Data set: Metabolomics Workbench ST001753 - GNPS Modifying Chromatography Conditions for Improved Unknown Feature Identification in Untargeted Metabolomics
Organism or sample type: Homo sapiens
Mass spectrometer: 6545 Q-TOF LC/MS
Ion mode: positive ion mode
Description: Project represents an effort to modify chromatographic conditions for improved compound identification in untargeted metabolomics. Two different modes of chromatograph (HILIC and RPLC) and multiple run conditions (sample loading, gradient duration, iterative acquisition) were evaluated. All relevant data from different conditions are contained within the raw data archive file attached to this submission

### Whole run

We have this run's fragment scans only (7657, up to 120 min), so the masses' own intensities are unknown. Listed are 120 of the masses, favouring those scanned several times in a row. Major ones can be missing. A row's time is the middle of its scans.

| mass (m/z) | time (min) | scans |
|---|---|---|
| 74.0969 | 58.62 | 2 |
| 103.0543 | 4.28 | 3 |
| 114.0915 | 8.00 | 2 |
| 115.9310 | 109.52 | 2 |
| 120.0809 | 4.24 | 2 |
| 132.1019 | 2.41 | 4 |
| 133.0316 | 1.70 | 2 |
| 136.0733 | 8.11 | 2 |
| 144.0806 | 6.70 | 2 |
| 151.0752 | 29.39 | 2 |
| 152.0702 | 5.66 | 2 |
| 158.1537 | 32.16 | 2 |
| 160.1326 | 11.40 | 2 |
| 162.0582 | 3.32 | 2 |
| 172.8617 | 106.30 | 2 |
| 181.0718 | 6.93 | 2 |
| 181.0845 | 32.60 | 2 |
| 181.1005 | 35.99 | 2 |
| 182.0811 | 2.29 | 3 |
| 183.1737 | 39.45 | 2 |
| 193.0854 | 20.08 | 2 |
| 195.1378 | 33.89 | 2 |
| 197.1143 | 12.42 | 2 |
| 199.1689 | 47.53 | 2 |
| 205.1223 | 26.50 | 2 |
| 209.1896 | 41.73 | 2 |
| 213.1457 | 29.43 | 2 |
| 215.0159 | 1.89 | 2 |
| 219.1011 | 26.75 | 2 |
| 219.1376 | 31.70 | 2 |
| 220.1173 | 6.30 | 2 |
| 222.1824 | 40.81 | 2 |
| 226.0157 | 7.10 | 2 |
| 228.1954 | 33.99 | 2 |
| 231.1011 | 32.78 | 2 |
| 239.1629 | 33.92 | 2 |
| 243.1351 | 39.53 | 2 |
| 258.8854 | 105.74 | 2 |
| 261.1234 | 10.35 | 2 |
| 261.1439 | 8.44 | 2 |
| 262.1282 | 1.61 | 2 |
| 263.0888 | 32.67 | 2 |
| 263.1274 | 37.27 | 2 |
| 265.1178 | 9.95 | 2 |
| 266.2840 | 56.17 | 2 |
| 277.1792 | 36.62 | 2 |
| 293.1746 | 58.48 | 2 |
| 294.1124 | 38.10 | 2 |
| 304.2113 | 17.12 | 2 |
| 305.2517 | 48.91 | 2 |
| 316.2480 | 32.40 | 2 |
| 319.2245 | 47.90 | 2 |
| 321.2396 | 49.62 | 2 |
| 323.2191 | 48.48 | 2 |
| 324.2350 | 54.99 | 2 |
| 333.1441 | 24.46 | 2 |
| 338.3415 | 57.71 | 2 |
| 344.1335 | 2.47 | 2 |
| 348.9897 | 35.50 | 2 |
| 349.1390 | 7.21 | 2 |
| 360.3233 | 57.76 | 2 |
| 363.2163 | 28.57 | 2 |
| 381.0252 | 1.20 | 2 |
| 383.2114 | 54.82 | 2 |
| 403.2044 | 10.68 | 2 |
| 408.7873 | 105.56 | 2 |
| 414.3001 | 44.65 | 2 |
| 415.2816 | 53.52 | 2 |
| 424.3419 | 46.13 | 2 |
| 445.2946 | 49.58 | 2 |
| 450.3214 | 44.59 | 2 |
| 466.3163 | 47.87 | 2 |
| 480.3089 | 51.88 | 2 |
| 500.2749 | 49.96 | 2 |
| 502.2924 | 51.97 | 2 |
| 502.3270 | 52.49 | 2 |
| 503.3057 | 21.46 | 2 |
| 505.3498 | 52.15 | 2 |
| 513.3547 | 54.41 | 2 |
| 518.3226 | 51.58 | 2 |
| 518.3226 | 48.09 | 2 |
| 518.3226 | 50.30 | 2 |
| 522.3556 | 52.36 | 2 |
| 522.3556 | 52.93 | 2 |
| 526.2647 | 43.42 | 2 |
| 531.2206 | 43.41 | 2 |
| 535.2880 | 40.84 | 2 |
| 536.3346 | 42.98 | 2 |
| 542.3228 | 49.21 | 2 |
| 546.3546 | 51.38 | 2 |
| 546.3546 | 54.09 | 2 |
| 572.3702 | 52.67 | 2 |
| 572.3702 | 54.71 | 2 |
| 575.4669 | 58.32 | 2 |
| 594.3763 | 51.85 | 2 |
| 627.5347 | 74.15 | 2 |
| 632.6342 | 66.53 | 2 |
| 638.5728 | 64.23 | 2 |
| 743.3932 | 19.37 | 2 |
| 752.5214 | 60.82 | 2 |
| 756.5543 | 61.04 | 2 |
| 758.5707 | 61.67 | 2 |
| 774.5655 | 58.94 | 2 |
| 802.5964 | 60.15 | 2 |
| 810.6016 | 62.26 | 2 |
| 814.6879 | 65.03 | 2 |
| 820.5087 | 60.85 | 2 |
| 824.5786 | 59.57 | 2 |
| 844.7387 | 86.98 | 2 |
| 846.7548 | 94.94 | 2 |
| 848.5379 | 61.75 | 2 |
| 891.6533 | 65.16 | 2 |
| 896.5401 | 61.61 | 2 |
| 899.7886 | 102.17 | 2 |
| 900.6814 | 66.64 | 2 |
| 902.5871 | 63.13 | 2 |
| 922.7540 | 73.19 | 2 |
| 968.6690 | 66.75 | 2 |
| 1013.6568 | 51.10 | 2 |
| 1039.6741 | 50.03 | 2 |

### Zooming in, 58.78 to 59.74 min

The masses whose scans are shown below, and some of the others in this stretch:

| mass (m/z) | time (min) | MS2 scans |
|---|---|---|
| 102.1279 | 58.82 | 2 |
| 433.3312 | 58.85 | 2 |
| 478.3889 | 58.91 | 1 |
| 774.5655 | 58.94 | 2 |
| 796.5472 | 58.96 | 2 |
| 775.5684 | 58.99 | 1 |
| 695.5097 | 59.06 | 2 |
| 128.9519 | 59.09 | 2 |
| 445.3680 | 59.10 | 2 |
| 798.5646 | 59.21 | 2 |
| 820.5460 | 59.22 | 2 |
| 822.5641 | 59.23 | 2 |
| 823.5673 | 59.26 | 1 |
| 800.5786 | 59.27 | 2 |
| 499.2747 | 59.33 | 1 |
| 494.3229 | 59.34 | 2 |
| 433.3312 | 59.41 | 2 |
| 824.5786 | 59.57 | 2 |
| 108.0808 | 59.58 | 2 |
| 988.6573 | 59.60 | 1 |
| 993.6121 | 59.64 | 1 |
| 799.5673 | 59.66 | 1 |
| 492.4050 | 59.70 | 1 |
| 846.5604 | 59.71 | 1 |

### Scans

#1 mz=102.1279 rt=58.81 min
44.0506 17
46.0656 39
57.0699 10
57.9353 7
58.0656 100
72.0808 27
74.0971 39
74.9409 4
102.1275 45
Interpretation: [M+H]+ of C6H15N; a weak lead is Triethylamine, CCN(CC)CC or something close to it. Estimated probability 0.50.
Annotated peaks: 46.0656 C2H8N+ (loss of C4H8) | 57.0699 C4H9+ (loss of C2H7N) | 58.0656 C3H8N+ (loss of C3H8) | 72.0808 C4H10N+ (loss of C2H6) | 74.0971 C4H12N+ (loss of C2H4) | 102.1275 C6H16N+ (precursor)
Structure candidates for C6H15N [M+H]+, most likely first: Triethylamine, CCN(CC)CC (0.47) | none of these (0.53)

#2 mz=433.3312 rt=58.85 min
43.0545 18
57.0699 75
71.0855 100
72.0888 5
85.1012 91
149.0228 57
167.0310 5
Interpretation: Likely formula C27H44O4 ([M+H]+, ion C27H45O4+). Estimated probability 0.91. Likely class: Benzene and substituted derivatives.
Annotated peaks: 43.0545 C3H7+ | 57.0699 C4H9+ | 71.0855 C5H11+ | 85.1012 C6H13+ | 149.0228 C8H5O3+
Structure candidates for C27H44O4 [M+H]+, most likely first: CC(C)CCCCCCCOC(=O)c1ccccc1C(=O)OCCCCCCC(C)C (0.14) | 2-O-decyl 1-O-nonyl benzene-1,2-dicarboxylate, CCCCCCCCCCOC(=O)c1ccccc1C(=O)OCCCCCCCCC (0.09) | none of these (0.77)

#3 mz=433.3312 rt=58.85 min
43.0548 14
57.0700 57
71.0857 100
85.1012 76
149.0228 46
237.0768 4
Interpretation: Likely formula C27H44O4 ([M+H]+, ion C27H45O4+). Estimated probability 0.91.
Annotated peaks: 43.0548 C3H7+ | 57.0700 C4H9+ | 71.0857 C5H11+ | 85.1012 C6H13+ | 149.0228 C8H5O3+
Structure candidates for C27H44O4 [M+H]+, most likely first: CC(C)CCCCCCCOC(=O)c1ccccc1C(=O)OCCCCCCC(C)C (0.14) | 2-O-decyl 1-O-nonyl benzene-1,2-dicarboxylate, CCCCCCCCCCOC(=O)c1ccccc1C(=O)OCCCCCCCCC (0.09) | none of these (0.77)

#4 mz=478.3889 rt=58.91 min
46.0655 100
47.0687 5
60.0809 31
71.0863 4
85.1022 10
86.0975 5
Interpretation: Best ion formula, uncertain: C29H52NO4+. Estimated probability 0.53.
Annotated peaks: 46.0655 C2H8N+ | 60.0809 C3H10N+ | 71.0863 C5H11+

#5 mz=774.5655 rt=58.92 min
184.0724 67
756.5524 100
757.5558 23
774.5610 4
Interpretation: Likely formula C42H80NO9P ([M+H]+, ion C42H81NO9P+). Estimated probability 0.79. Likely class: Glycerophospholipids.
Annotated peaks: 184.0724 C5H15NO4P+ | 756.5524 C42H79NO8P+ (loss of H2O) | 774.5610 C42H81NO9P+ (precursor)

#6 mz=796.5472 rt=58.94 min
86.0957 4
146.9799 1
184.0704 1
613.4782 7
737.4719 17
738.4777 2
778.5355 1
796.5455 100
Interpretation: Elutes with scan 5, and together they fit one molecule, C42H80NO9P, as [M+H]+ there and [M+Na]+ here. Probably PC 34:2;O, C42H80NO9P, as [M+Na]+. This ion alone may not settle the call. Estimated probability 0.74.
Annotated peaks: 86.0957 C5H12N+ | 737.4719 C39H71NaO9P+ (loss of C3H9N) | 778.5355 C42H78NNaO8P+ (loss of H2O) | 796.5455 C42H80NNaO9P+ (precursor)

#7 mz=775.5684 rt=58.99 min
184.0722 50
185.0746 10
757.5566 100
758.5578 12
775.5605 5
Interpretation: Probably PC 34:2;O, C42H80NO9P, as [M+H]+. The selected precursor is its M+1 isotope peak. Estimated probability 0.73.

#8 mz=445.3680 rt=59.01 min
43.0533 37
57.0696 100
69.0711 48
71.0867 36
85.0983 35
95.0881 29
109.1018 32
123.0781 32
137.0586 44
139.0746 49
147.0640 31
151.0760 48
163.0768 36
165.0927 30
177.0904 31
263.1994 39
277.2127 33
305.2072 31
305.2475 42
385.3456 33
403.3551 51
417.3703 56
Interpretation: The ion is C29H49O3+.

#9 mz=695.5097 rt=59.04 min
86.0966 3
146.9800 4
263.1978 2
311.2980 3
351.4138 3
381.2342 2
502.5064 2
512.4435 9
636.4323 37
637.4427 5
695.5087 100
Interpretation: Likely formula C37H73N2O6P ([M+Na]+, ion C37H73N2NaO6P+). Estimated probability 0.93.
Annotated peaks: 86.0966 C5H12N+ | 263.1978 C15H28NaO2+ | 636.4323 C34H64NNaO6P+ (loss of C3H9N) | 695.5087 C37H73N2NaO6P+ (precursor)

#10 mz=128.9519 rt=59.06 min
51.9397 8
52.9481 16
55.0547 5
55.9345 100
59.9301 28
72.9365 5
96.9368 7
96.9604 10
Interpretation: Reads as inorganic or metal-containing ion. Estimated probability 0.80.

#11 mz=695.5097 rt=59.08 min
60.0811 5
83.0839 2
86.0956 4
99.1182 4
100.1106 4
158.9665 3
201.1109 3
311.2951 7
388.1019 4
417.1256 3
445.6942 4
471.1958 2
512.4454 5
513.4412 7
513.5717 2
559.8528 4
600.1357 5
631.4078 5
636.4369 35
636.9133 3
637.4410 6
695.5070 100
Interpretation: Likely formula C37H73N2O6P ([M+Na]+, ion C37H73N2NaO6P+). Estimated probability 0.80.
Annotated peaks: 60.0811 C3H10N+ | 86.0956 C5H12N+ | 311.2951 C20H39O2+ | 636.4369 C34H64NNaO6P+ (loss of C3H9N) | 695.5070 C37H73N2NaO6P+ (precursor)

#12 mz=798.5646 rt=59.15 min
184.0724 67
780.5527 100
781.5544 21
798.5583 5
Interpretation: [M+H]+ of PC 36:4;O, C44H80NO9P. Estimated probability 0.92.
Annotated peaks: 184.0724 C5H15NO4P+ | 780.5527 C44H79NO8P+ (loss of H2O) | 798.5583 C44H81NO9P+ (precursor)

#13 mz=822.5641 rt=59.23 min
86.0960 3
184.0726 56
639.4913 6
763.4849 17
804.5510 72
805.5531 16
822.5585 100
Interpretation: Probably PC 38:6;O, C46H80NO9P, as [M+H]+. Estimated probability 0.80.
Annotated peaks: 86.0960 C5H12N+ | 184.0726 C5H15NO4P+ | 763.4849 C43H72O9P+ (loss of C3H9N) | 804.5510 C46H79NO8P+ (loss of H2O) | 822.5585 C46H81NO9P+ (precursor)

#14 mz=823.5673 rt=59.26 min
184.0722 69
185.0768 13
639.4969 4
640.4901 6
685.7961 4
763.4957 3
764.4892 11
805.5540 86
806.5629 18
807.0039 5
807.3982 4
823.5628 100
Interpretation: Best ion formula, uncertain: C46H81NO9P+. The selected precursor is its M+1 isotope peak.

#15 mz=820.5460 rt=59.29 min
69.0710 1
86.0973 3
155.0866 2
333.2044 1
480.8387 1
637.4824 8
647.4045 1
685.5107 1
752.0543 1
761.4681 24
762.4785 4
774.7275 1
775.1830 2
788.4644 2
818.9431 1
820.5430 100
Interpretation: Appears at about the same time as scan 12, and together they fit one molecule, C44H80NO9P, as [M+H]+ there and [M+Na]+ here. Probably PC 36:4;O, C44H80NO9P, as [M+Na]+. This ion alone may not settle the call. Estimated probability 0.88.
Annotated peaks: 647.4045 C35H61NaO7P+ (loss of C9H19NO2) | 685.5107 C37H75NaO7P+ (loss of C7H5NO2) | 761.4681 C41H71NaO9P+ (loss of C3H9N) | 762.4785 C41H72NaO9P+• | 820.5430 C44H80NNaO9P+ (precursor)

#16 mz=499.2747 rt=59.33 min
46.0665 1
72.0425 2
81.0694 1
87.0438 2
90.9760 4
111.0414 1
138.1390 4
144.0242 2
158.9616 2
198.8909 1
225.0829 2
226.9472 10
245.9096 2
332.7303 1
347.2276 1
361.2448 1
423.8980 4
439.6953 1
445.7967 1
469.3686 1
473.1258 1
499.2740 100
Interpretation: Low-mass fragments fit 87.0438 C4H7O2+, 81.0694 C6H9+.

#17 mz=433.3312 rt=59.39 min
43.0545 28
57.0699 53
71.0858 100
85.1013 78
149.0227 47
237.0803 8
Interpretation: Likely formula C27H44O4 ([M+H]+, ion C27H45O4+). Estimated probability 0.90. Likely class: Benzene and substituted derivatives.
Annotated peaks: 43.0545 C3H7+ | 57.0699 C4H9+ | 71.0858 C5H11+ | 85.1013 C6H13+ | 149.0227 C8H5O3+
Structure candidates for C27H44O4 [M+H]+, most likely first: CC(C)CCCCCCCOC(=O)c1ccccc1C(=O)OCCCCCCC(C)C (0.14) | 2-O-decyl 1-O-nonyl benzene-1,2-dicarboxylate, CCCCCCCCCCOC(=O)c1ccccc1C(=O)OCCCCCCCCC (0.09) | none of these (0.77)

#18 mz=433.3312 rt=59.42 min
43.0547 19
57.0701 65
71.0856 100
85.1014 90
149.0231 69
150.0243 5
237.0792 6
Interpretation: Likely formula C27H44O4 ([M+H]+, ion C27H45O4+). Estimated probability 0.91.
Annotated peaks: 43.0547 C3H7+ | 57.0701 C4H9+ | 71.0856 C5H11+ | 85.1014 C6H13+ | 149.0231 C8H5O3+
Structure candidates for C27H44O4 [M+H]+, most likely first: CC(C)CCCCCCCOC(=O)c1ccccc1C(=O)OCCCCCCC(C)C (0.14) | 2-O-decyl 1-O-nonyl benzene-1,2-dicarboxylate, CCCCCCCCCCOC(=O)c1ccccc1C(=O)OCCCCCCCCC (0.09) | none of these (0.77)

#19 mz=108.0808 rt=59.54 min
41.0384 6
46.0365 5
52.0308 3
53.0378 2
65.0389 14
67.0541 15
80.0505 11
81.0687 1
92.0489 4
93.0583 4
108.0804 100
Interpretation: The ion is C7H10N+. Estimated probability 1.00. Likely class: Pyridines and derivatives.
Annotated peaks: 41.0384 C3H5+ (loss of C4H5N) | 53.0378 C4H5+ (loss of C3H5N) | 65.0389 C5H5+ (loss of C2H5N) | 67.0541 C5H7+ (loss of C2H3N) | 81.0687 C6H9+ (loss of HCN) | 92.0489 C6H6N+ (loss of CH4) | 108.0804 C7H10N+ (precursor)

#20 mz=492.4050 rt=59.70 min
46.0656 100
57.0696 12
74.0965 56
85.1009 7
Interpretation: Best ion formula, uncertain: C30H54NO4+. Estimated probability 0.59.
Annotated peaks: 46.0656 C2H8N+ | 57.0696 C4H9+ | 74.0965 C4H12N+ | 85.1009 C6H13+

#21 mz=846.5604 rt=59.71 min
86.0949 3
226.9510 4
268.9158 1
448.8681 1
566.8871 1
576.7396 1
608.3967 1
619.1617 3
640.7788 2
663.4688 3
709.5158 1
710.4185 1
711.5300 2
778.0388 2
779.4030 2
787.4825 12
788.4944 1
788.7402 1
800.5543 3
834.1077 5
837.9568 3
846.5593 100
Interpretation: Tentatively the lipid PC 38:5;O (C46H82NO9P, [M+Na]+).

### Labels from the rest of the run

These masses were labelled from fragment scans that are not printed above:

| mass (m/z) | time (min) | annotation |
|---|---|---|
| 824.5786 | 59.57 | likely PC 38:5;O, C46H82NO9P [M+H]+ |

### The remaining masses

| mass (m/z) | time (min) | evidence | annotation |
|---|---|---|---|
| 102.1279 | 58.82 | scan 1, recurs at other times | tentatively Triethylamine or an isomer, C6H15N [M+H]+, usually a lab contaminant (perhaps background, or a peak's tail) |
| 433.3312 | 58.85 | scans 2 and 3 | probably C27H44O4 [M+H]+ |
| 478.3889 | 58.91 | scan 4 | tentatively C29H52NO4+ |
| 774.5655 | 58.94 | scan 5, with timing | probably [M+H]+ of the molecule that gives 796.5472 (likely PC 34:2;O) |
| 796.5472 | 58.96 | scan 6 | likely PC 34:2;O, C42H80NO9P [M+Na]+ |
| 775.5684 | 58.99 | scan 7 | perhaps an isotope peak of C42H81NO9P+ |
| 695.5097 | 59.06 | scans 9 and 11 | probably C37H73N2O6P [M+Na]+ |
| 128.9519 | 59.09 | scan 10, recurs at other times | probably an inorganic or metal-containing ion (perhaps background, or a peak's tail) |
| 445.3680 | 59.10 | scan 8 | probably C29H49O3+ |
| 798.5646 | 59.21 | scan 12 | PC 36:4;O, C44H80NO9P [M+H]+ |
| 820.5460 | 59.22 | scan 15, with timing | probably [M+Na]+ of the molecule that gives 798.5646 (PC 36:4;O) |
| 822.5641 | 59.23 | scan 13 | likely PC 38:6;O, C46H80NO9P [M+H]+ |
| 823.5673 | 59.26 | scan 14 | perhaps an isotope peak of C46H81NO9P+ |
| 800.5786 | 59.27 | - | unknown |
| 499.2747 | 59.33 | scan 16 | unknown |
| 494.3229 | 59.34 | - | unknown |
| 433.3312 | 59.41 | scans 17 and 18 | probably C27H44O4 [M+H]+ |
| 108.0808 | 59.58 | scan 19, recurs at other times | C7H10N+ (perhaps background, or a peak's tail) |
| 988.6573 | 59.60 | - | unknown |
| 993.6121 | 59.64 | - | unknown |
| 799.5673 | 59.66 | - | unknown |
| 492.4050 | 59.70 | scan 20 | tentatively C30H54NO4+ |
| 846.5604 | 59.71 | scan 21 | tentatively PC 38:5;O, C46H82NO9P [M+Na]+ |

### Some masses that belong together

- At 58.96 min, 2 masses probably come from one molecule, likely PC 34:2;O (C42H80NO9P): 796.5472 [M+Na]+ and 774.5655 [M+H]+.
- At 59.21 min, 2 masses probably come from one molecule, PC 36:4;O (C44H80NO9P): 798.5646 [M+H]+ and 820.5460 [M+Na]+.